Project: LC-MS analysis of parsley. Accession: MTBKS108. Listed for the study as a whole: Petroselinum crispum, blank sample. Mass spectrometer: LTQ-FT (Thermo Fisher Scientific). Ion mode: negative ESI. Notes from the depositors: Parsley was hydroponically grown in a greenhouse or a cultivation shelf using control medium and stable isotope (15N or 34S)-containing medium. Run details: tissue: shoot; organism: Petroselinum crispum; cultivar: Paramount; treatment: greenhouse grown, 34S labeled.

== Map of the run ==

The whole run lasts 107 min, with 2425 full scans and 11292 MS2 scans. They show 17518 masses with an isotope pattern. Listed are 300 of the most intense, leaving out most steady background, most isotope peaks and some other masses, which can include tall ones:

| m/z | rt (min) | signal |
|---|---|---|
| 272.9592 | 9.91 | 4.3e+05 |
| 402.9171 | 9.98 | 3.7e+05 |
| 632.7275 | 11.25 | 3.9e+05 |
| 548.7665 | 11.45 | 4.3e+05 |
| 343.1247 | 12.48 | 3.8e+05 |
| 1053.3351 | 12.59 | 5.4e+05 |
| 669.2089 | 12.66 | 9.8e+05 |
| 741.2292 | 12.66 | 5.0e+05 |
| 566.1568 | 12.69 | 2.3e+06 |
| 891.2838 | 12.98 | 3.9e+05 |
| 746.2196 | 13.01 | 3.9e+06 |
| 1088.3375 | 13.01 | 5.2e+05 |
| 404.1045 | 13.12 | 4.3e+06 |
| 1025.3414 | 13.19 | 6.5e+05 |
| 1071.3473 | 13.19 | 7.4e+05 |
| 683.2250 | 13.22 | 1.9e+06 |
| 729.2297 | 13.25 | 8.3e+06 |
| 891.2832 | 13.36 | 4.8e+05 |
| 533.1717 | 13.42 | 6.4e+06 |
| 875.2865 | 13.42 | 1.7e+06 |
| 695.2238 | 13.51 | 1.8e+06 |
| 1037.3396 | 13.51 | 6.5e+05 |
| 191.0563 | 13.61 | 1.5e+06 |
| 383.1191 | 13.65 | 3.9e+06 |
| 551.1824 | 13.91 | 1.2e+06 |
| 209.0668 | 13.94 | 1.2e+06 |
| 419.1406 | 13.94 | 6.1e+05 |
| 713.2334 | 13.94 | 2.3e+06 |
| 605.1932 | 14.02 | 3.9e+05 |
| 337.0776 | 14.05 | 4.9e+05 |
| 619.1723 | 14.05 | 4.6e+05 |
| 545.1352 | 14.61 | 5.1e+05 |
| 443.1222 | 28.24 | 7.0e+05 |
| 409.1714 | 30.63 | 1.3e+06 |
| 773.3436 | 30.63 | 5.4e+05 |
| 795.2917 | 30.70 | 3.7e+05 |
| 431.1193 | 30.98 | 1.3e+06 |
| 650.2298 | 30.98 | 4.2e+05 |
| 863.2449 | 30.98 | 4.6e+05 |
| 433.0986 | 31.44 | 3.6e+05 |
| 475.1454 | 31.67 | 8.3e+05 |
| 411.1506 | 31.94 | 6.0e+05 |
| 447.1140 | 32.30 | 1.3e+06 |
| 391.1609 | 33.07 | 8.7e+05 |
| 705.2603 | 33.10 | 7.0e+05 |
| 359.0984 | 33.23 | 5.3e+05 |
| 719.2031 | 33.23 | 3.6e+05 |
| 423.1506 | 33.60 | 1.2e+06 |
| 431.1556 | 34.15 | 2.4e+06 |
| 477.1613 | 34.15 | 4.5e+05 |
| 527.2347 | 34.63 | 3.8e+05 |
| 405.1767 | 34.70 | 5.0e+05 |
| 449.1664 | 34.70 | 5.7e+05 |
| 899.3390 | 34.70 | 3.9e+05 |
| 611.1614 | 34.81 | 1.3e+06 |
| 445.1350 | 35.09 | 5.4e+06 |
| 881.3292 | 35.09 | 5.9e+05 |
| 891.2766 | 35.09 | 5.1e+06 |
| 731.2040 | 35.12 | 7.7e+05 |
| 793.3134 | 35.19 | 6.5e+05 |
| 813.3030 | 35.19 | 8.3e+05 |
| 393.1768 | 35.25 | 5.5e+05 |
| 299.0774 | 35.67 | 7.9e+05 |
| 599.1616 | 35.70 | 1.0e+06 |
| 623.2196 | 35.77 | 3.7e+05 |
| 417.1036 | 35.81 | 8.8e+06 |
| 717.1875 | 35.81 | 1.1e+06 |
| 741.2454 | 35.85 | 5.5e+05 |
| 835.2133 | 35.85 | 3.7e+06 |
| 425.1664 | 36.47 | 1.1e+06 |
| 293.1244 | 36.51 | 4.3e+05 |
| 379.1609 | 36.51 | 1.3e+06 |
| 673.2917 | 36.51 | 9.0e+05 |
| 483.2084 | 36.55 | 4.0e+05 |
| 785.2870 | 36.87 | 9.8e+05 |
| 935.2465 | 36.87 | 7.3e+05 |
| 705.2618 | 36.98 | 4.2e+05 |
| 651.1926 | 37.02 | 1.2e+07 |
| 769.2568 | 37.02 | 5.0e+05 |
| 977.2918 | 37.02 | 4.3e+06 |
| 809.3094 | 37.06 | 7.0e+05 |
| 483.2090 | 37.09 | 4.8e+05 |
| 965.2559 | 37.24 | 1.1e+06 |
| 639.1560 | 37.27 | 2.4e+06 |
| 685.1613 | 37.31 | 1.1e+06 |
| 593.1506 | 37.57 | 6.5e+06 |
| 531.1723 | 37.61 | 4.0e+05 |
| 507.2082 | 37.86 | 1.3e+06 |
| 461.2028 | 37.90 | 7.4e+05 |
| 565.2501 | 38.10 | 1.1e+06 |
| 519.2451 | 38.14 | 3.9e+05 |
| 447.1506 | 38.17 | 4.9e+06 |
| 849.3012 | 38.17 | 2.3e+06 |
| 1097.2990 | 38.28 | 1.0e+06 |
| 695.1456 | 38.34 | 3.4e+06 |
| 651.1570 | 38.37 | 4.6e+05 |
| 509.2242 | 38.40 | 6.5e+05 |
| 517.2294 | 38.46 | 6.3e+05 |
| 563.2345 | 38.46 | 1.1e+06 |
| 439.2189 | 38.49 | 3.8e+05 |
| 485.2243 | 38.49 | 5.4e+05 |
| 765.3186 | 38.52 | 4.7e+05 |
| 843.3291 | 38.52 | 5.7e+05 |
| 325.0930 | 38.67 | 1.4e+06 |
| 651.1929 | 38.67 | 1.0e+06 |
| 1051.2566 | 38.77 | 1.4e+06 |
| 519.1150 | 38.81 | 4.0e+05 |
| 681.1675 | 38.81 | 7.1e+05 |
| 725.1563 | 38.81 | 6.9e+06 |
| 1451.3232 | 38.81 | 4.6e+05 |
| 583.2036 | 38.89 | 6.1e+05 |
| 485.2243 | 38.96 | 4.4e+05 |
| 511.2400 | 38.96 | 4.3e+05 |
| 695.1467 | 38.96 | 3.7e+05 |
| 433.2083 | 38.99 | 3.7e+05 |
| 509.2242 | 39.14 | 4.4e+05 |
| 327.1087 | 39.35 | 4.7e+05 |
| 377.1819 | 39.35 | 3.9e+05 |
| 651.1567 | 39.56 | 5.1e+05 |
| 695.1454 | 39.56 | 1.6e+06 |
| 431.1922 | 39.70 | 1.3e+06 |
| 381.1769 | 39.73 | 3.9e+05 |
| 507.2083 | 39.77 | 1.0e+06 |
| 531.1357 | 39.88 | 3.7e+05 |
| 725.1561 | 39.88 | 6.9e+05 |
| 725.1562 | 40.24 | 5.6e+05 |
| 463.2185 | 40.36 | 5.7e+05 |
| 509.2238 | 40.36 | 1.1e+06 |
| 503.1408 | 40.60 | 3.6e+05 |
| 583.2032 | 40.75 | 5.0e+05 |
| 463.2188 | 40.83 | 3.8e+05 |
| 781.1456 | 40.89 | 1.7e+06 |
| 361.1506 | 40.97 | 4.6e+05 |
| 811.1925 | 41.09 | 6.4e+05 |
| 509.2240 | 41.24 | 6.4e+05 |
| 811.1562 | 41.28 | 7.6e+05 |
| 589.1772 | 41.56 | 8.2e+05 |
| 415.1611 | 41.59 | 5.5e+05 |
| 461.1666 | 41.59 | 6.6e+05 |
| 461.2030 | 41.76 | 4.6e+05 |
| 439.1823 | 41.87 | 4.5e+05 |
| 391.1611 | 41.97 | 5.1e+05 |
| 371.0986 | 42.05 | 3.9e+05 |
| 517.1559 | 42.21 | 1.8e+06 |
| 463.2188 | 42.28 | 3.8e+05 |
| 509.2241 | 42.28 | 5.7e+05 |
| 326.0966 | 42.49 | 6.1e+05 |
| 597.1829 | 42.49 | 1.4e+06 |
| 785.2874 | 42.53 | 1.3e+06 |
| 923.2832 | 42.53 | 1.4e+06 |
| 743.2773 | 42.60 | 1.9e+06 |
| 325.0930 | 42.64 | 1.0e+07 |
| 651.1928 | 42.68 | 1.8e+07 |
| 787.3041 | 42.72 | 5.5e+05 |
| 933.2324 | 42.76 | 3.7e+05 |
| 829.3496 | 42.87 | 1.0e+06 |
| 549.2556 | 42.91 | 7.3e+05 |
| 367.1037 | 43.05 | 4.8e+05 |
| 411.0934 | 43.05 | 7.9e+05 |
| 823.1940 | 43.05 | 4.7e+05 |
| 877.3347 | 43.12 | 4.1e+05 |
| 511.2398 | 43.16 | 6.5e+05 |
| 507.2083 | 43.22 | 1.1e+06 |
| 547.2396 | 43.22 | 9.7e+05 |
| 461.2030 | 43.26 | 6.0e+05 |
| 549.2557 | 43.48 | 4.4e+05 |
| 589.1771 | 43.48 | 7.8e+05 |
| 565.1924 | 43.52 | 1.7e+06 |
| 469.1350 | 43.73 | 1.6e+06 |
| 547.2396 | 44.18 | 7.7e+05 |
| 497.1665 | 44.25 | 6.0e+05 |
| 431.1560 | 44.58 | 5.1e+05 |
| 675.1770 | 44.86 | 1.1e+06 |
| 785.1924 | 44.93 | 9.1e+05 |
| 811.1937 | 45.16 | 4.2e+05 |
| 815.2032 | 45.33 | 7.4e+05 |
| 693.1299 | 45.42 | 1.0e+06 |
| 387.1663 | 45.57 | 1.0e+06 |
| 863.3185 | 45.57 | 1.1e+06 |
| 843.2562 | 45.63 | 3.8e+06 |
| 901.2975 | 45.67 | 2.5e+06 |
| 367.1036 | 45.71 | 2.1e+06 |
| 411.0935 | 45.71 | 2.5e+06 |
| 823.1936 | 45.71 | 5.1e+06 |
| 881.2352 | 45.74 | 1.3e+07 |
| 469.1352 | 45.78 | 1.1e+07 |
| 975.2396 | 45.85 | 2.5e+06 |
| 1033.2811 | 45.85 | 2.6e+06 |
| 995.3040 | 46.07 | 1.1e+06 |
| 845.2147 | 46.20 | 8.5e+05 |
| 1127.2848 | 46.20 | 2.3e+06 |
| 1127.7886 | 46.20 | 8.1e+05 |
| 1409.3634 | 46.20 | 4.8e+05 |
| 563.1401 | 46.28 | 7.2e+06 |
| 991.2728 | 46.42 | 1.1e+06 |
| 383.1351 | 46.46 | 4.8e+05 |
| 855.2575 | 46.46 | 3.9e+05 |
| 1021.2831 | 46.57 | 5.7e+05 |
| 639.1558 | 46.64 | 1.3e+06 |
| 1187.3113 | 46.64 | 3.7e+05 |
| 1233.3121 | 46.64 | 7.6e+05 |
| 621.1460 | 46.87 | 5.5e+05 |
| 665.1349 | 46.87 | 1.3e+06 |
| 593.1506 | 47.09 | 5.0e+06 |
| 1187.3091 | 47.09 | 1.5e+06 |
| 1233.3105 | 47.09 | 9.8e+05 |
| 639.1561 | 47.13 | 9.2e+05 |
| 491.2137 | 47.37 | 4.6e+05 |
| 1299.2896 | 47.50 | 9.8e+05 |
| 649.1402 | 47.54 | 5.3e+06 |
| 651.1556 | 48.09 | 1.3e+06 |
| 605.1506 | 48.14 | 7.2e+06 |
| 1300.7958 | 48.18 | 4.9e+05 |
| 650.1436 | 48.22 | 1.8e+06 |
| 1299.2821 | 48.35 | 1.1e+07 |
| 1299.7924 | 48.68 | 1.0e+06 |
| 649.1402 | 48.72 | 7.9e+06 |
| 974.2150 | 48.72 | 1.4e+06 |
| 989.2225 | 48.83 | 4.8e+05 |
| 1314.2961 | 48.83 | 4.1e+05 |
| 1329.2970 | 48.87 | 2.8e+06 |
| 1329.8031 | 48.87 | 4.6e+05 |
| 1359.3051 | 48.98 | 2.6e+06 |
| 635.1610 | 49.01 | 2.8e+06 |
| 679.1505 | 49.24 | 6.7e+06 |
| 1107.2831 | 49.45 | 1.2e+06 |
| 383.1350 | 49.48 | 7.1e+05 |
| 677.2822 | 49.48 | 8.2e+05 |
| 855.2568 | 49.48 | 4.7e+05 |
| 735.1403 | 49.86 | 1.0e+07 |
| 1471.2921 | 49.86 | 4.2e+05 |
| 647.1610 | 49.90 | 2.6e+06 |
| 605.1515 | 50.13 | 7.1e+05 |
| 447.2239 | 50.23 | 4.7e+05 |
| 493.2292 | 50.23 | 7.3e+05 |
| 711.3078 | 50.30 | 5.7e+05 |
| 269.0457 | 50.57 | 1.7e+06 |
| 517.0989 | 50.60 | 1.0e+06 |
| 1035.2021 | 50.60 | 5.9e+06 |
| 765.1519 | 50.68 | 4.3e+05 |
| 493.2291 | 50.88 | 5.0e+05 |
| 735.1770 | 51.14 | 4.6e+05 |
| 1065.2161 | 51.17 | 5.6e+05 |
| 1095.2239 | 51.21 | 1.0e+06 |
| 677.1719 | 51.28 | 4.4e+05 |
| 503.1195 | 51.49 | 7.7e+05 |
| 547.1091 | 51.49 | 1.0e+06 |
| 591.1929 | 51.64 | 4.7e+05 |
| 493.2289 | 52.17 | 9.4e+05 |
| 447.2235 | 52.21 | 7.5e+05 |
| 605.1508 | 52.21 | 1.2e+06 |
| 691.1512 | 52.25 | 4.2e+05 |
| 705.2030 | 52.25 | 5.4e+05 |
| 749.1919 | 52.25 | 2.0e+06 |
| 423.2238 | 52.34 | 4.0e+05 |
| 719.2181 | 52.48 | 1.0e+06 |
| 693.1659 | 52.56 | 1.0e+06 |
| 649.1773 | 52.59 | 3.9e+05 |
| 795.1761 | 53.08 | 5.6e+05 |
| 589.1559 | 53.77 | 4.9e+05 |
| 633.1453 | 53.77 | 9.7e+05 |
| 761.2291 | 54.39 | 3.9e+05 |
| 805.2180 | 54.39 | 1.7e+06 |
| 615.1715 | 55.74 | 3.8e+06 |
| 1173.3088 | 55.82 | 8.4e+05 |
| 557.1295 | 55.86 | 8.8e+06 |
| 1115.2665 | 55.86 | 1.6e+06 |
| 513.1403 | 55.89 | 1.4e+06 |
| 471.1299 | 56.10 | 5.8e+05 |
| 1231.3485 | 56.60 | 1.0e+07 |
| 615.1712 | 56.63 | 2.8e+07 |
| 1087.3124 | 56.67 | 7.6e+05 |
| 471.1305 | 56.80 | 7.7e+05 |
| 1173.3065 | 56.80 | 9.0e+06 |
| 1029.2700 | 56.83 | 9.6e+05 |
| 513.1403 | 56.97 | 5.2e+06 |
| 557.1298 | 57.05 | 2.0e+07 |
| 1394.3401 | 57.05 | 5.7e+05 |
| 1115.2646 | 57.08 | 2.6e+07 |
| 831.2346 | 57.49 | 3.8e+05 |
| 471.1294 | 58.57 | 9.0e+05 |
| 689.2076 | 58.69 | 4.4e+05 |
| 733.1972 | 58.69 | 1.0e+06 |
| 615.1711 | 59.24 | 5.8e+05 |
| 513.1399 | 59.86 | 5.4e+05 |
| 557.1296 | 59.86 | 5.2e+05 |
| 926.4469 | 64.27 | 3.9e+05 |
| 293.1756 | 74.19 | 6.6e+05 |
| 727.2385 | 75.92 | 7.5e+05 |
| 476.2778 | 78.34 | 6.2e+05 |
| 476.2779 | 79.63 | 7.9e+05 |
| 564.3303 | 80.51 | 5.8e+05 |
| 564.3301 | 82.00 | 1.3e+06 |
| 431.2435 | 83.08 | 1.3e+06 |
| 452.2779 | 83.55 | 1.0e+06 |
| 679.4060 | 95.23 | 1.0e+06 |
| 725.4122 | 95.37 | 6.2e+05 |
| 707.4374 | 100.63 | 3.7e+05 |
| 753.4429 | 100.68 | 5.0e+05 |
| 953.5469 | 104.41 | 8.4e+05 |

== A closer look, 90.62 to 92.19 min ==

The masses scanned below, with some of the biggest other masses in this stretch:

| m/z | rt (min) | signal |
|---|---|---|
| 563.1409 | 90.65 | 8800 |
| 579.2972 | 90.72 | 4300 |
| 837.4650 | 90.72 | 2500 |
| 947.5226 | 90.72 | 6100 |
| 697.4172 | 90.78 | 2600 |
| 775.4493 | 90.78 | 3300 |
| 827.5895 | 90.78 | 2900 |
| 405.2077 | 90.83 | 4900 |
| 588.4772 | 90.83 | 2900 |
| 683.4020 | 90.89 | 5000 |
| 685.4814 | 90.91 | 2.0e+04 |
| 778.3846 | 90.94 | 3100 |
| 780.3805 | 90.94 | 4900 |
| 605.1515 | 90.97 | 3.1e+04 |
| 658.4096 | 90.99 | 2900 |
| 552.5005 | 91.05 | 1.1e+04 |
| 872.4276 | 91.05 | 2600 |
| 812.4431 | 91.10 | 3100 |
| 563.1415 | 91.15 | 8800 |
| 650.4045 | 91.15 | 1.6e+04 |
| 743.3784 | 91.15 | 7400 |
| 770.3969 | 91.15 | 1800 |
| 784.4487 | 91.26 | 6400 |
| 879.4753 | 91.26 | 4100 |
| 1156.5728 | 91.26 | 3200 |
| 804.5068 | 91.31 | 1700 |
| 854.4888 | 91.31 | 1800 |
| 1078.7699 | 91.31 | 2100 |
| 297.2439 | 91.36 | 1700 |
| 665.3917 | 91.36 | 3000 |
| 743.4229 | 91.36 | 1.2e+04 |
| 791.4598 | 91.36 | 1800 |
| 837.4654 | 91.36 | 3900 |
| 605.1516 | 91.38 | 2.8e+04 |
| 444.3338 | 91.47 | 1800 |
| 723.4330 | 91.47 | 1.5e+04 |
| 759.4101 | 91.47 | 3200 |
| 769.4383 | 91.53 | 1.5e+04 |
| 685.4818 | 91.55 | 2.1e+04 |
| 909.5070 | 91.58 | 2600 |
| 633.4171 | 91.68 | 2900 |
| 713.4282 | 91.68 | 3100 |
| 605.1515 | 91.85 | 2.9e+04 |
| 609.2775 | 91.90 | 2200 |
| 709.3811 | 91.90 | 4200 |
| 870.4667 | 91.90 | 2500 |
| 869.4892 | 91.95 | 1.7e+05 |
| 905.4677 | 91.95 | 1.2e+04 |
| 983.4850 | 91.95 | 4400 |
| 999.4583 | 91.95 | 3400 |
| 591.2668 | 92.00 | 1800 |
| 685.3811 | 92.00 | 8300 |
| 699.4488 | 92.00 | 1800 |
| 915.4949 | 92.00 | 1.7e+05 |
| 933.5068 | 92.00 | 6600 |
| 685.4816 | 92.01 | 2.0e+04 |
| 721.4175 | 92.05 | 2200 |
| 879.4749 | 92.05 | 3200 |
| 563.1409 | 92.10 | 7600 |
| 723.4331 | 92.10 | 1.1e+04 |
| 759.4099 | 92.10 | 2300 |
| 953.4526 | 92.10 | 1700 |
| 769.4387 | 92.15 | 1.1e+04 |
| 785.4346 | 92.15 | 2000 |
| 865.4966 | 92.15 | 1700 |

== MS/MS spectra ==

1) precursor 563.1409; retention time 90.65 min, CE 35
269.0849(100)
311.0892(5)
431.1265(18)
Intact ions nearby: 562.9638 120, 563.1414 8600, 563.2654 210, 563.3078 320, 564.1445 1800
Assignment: Ranked ion formulas (unconfirmed): C18H33N2O14P2-, score 0.46.

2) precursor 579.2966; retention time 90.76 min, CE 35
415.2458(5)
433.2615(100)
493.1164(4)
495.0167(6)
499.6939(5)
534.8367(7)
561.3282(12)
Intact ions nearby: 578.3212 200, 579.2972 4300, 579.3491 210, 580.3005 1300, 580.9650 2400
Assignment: Ion formula probably C34H43O8-.
Peak assignments:
  m/z 433.2615 C25H37O6- loss of C9H6O2

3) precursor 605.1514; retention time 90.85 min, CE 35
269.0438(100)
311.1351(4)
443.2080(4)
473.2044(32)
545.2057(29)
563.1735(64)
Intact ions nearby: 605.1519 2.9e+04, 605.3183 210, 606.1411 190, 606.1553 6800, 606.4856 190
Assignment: The ion is C28H29O15-. A better scan would help confirm this. Much of the strong signal is not assigned to this ion.

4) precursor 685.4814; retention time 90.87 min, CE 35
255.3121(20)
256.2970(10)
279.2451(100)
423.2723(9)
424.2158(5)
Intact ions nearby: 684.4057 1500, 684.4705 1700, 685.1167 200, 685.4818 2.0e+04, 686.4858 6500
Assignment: Likely CCCCCC=CCC=CCCCCCCCC(=O)OC(COC(=O)CCCCCCCCCCCCCCC)COP(=O)(O)OC or a close isomer (C38H71O8P, [M-H]-). Likely class: Glycerophospholipids. A better scan would help confirm this.
Chance of each structure for C38H71O8P [M-H]-:
  CCCCCC=CCC=CCCCCCCCC(=O)OC(COC(=O)CCCCCCCCCCCCCCC)COP(=O)(O)OC (14%)
  CCCCCCCC=CCCCCCCCC(=O)OCC(COP(=O)(O)OC)OC(=O)CCCCCCCC=CCCCCCCC (5%)
  CCCCCCC=CCC=CCCCCCCCC(=O)OC(COC(=O)CCCCCCCCCCCCCC)COP(=O)(O)OC (4%)
  not listed (77%)

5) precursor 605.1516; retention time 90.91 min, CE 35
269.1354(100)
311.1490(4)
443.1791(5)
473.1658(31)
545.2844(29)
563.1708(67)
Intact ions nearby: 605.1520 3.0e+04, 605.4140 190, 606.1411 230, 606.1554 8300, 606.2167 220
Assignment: The ion is C28H29O15-. A better scan would help confirm this. Much of the strong signal is not assigned to this ion.

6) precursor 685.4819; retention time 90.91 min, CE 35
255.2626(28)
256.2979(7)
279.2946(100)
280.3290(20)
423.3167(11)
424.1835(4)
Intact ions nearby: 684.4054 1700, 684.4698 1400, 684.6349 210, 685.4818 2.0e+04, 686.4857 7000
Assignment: The ion is C38H70O8P-. A better scan would help confirm this. Much of the strong signal is not assigned to this ion.

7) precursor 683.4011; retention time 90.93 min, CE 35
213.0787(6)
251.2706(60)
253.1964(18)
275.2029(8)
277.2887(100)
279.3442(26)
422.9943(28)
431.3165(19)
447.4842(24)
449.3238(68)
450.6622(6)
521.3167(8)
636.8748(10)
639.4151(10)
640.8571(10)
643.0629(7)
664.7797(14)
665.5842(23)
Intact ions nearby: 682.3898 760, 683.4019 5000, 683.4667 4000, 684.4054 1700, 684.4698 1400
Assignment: Ion formula probably C36H59O12-.

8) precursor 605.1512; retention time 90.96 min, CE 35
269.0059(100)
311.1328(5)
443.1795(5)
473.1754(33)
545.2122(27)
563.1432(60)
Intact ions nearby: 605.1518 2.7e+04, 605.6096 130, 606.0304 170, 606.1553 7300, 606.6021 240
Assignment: The ion is C28H29O15-. A better scan would help confirm this. Much of the strong signal is not assigned to this ion.

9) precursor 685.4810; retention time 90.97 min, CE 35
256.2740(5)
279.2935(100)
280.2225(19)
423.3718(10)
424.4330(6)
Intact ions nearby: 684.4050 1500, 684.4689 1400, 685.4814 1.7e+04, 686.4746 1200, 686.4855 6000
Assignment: The ion is C38H70O8P-. A better scan would help confirm this. Much of the strong signal is not assigned to this ion.

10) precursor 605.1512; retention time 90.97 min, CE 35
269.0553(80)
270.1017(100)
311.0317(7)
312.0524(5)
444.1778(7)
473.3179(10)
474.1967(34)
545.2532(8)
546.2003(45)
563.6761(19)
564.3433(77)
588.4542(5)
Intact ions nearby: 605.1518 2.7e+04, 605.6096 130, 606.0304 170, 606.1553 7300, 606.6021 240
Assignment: The ion is C28H29O15-. A better scan would help confirm this. Much of the strong signal is not assigned to this ion.

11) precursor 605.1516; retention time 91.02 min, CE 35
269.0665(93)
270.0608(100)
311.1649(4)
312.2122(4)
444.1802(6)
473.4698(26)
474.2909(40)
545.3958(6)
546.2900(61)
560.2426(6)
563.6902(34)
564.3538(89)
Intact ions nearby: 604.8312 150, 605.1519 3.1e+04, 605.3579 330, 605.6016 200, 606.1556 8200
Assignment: Ion formula probably C28H29O15-. Much of the strong signal is not assigned to this ion.

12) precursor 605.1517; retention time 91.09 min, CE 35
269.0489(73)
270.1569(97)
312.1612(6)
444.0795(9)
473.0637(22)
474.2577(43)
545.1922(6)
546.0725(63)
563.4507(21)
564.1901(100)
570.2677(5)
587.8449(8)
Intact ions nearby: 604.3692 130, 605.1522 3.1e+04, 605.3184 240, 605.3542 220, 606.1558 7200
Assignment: The ion is C28H29O15-. A better scan would help confirm this. Much of the strong signal is not assigned to this ion.

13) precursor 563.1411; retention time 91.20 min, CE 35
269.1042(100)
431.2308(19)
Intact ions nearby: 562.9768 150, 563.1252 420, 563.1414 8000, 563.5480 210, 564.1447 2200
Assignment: Ranked ion formulas (unconfirmed): C26H27O14-, score 0.77. The first would be C26H28O14 as [M-H]-.

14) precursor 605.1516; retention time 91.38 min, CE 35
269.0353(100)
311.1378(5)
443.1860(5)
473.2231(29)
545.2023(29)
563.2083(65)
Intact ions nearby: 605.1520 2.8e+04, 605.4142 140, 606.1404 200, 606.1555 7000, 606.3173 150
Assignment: The ion is C28H29O15-. A better scan would help confirm this. Much of the strong signal is not assigned to this ion.

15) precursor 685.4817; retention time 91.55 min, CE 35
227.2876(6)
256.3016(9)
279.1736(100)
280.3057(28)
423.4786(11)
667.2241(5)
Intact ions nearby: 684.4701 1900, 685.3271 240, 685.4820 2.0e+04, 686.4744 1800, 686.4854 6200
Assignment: A weak lead: PA 35:2, C38H71O8P, [M-H]-. A better scan would help confirm this.
Peak assignments:
  m/z 279.1736 C13H28O4P-

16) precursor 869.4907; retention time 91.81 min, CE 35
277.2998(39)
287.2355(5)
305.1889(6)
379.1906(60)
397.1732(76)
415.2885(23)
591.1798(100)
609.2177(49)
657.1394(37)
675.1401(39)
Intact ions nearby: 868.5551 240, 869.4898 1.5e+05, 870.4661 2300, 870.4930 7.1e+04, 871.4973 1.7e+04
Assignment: Ion formula probably C45H73O16-. Another ion of the same compound would help confirm this. Much of the strong signal is not assigned to this ion.

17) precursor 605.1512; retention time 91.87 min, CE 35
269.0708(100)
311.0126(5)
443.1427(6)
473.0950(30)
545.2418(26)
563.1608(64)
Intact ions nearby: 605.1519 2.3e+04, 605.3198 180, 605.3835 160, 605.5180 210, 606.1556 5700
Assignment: The ion is C28H29O15-. A better scan would help confirm this. Much of the strong signal is not assigned to this ion.

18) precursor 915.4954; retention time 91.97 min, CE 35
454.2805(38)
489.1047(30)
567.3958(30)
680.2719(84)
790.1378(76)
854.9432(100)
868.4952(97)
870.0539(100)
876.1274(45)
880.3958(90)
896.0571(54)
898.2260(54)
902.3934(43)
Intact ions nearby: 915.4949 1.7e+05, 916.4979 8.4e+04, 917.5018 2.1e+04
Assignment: Elutes with scan 16, and together they fit one molecule, C45H74O16, as [M-H]- there and [M+HCOO]- here. That would make the ion C46H75O18-.

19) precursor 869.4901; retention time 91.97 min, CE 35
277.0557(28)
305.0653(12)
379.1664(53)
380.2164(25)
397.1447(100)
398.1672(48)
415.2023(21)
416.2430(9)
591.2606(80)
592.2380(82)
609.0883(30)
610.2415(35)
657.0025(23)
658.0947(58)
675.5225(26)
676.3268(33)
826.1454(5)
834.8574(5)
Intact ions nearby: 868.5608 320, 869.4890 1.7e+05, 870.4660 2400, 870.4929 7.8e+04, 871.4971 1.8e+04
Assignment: Ion formula probably C45H73O16-. Another ion of the same compound would help confirm this.

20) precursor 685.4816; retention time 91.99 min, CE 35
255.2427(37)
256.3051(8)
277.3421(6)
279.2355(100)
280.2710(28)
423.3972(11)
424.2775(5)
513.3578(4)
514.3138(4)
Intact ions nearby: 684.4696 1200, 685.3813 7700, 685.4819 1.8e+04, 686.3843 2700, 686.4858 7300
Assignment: Ion formula probably C38H70O8P-.

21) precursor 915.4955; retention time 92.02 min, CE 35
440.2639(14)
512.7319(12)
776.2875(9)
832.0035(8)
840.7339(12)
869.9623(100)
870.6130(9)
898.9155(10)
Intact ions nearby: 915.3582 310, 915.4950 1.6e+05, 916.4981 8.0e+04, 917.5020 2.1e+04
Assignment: This mass peaks at the same time as that of scan 16, and the two masses fit one molecule, C45H74O16, as [M-H]- there and [M+HCOO]- here. So this ion is probably C46H75O18-.

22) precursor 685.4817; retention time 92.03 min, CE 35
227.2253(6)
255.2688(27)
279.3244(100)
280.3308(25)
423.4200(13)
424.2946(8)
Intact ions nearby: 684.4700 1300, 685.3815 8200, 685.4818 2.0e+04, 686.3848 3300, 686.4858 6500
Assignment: Ion formula probably C38H70O8P-. A better scan would help confirm this. Much of the strong signal is not assigned to this ion.

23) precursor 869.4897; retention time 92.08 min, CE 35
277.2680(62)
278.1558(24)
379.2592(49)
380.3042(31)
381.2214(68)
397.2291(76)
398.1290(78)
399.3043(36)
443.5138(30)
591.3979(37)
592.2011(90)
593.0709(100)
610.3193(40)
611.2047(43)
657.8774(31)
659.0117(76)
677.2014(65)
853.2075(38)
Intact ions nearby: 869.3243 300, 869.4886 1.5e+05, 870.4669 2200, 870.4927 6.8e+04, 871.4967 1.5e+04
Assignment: Ion formula probably C45H73O16-. Another ion of the same compound would help confirm this. Much of the strong signal is not assigned to this ion.

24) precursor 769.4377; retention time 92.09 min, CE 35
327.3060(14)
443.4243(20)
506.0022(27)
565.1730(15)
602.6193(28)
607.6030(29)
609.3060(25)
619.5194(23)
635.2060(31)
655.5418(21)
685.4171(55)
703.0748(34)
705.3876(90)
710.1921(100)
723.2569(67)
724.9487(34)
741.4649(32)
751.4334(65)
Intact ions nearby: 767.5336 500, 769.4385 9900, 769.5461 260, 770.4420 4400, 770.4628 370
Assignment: Ion formula probably C40H65O14-. Much of the strong signal is not assigned to this ion.

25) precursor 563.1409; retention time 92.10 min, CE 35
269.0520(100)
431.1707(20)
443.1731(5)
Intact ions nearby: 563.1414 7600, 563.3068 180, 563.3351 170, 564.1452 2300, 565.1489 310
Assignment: Ion C26H27O14-, likely [M-H]- of C26H28O14; structure open.
Chance of each structure for C26H28O14 [M-H]-:
  Apiin, O=c1cc(-c2ccc(O)cc2)oc2cc(OC3OC(CO)C(O)C(O)C3OC3OCC(O)(CO)C3O)cc(O)c12 (29%)
  O=c1cc(-c2ccc(O)cc2)oc2cc(OC3OC(CO)C(OC4OCC(O)(CO)C4O)C(O)C3O)cc(O)c12 (5%)
  O=c1cc(-c2ccc(OC3OC(CO)C(OC4OC(CO)C(O)C4O)C(O)C3O)cc2)oc2cc(O)cc(O)c12 (4%)
  lucidin 3-O-beta-primveroside, O=C1c2ccccc2C(=O)c2c1cc(OC1OC(COC3OCC(O)C(O)C3O)C(O)C(O)C1O)c(CO)c2O (3%)
  O=c1cc(-c2ccc(O)cc2)oc2cc(OC3OC(CO)C(O)C(O)C3OC3OCC(O)C(O)C3O)cc(O)c12 (3%)
  not listed (56%)
Peak assignments:
  m/z 431.1707 C23H27O8- loss of C3O6
  m/z 269.0520 C8H13O10-

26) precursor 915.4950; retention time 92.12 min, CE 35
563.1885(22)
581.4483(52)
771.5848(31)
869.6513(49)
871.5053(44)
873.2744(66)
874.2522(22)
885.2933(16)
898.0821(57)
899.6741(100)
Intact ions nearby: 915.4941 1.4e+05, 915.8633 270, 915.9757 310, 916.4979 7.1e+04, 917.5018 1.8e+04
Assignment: This mass peaks at the same time as that of scan 16, and the two masses fit one molecule, C45H74O16, as [M-H]- there and [M+HCOO]- here. So this ion is probably C46H75O18-.

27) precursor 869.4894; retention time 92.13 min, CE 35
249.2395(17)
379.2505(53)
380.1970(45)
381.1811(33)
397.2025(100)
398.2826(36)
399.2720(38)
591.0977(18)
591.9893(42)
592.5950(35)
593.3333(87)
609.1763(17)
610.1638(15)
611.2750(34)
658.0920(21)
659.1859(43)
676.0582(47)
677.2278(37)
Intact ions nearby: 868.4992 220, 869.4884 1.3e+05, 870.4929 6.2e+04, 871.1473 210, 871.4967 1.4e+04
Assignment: Ion formula probably C45H73O16-. Another ion of the same compound would help confirm this.

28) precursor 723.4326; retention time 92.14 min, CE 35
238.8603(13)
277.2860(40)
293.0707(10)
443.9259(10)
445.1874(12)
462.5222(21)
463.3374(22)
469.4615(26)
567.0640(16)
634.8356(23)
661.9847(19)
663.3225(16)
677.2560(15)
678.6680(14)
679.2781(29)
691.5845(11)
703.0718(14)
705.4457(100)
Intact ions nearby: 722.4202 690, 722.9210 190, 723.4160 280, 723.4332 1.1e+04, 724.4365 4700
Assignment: Comes out with scan 24, and the two masses fit one molecule, C39H64O12, as [M+HCOO]- there and [M-H]- here. So this ion is probably C39H63O12-.

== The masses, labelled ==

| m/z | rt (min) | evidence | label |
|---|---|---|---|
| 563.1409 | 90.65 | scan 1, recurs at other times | not assigned (perhaps background, or a peak's tail) |
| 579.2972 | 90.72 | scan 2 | tentatively C34H43O8- |
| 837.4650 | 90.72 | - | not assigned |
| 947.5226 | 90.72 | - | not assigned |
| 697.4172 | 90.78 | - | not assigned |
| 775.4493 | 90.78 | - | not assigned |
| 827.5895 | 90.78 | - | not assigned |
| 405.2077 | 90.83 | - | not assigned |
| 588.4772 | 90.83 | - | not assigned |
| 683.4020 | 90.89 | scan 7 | tentatively C36H59O12- |
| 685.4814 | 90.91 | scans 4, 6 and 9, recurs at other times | likely CCCCCC=CCC=CCCCCCCCC(=O)OC(COC(=O)CCCCCCCCCCCCCCC)COP(=O)(O)OC or an isomer, C38H71O8P [M-H]- (perhaps background, or a peak's tail) |
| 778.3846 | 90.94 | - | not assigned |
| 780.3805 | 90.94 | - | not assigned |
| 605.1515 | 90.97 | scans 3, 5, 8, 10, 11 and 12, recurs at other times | probably C28H29O15- (the spectrum may be mixed) (perhaps background, or a peak's tail) |
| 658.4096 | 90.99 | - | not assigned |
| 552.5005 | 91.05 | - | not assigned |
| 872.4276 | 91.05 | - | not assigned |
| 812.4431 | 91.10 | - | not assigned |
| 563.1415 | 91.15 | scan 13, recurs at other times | not assigned (perhaps background, or a peak's tail) |
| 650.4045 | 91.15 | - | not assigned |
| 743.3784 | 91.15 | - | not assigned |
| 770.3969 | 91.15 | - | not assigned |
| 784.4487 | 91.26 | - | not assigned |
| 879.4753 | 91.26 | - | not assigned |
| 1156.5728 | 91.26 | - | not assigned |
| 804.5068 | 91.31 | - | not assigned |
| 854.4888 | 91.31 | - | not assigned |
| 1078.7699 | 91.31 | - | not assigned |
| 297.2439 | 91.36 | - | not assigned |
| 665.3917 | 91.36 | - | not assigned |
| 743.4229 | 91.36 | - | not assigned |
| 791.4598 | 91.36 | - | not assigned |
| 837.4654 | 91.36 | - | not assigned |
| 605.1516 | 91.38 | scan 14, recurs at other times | probably C28H29O15- (the spectrum may be mixed) (perhaps background, or a peak's tail) |
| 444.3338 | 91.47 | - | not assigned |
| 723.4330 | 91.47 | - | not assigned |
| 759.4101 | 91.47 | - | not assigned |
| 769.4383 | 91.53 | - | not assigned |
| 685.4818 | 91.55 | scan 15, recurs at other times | tentatively PA 35:2, C38H71O8P [M-H]- (perhaps background, or a peak's tail) |
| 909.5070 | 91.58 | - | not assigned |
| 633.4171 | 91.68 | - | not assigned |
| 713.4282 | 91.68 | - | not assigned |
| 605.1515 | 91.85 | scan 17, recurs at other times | probably C28H29O15- (the spectrum may be mixed) (perhaps background, or a peak's tail) |
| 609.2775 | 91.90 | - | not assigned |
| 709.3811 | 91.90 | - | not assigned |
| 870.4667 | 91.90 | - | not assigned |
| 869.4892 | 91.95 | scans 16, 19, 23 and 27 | tentatively C45H73O16- (the spectrum may be mixed), which with 915.4949, 905.4677 and 983.4850 fits [M-H]- of C45H74O16 |
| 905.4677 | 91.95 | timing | probably [M+Cl]- of the molecule that gives 869.4892 (tentatively C45H74O16) |
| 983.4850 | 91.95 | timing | probably [M+CF3COO]- of the molecule that gives 869.4892 (tentatively C45H74O16) |
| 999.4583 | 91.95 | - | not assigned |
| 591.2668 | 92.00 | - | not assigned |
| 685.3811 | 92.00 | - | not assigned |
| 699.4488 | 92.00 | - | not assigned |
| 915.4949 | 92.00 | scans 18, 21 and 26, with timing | probably [M+HCOO]- of the molecule that gives 869.4892 (tentatively C45H74O16) |
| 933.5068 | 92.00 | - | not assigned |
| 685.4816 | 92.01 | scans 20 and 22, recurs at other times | tentatively C38H70O8P- (perhaps background, or a peak's tail) |
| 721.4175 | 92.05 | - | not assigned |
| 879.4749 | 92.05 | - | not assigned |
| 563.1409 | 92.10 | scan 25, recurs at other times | probably C26H28O14 [M-H]- (perhaps background, or a peak's tail) |
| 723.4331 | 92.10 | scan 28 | tentatively C39H63O12- (the spectrum may be mixed), which with 769.4387 and 759.4099 fits [M-H]- of C39H64O12 |
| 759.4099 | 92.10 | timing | probably [M+Cl]- of the molecule that gives 723.4331 (tentatively C39H64O12) |
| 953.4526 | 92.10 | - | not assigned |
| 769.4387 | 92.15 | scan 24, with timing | probably [M+HCOO]- of the molecule that gives 723.4331 (tentatively C39H64O12) |
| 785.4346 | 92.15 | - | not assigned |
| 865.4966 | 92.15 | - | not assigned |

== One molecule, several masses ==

- At 91.95 min, 4 masses probably come from one molecule, C45H74O16: 869.4892 [M-H]-, 915.4949 [M+HCOO]-, 905.4677 [M+Cl]- and 983.4850 [M+CF3COO]-.
- At 92.10 min, 3 masses probably come from one molecule, C39H64O12: 723.4331 [M-H]-, 769.4387 [M+HCOO]- and 759.4099 [M+Cl]-.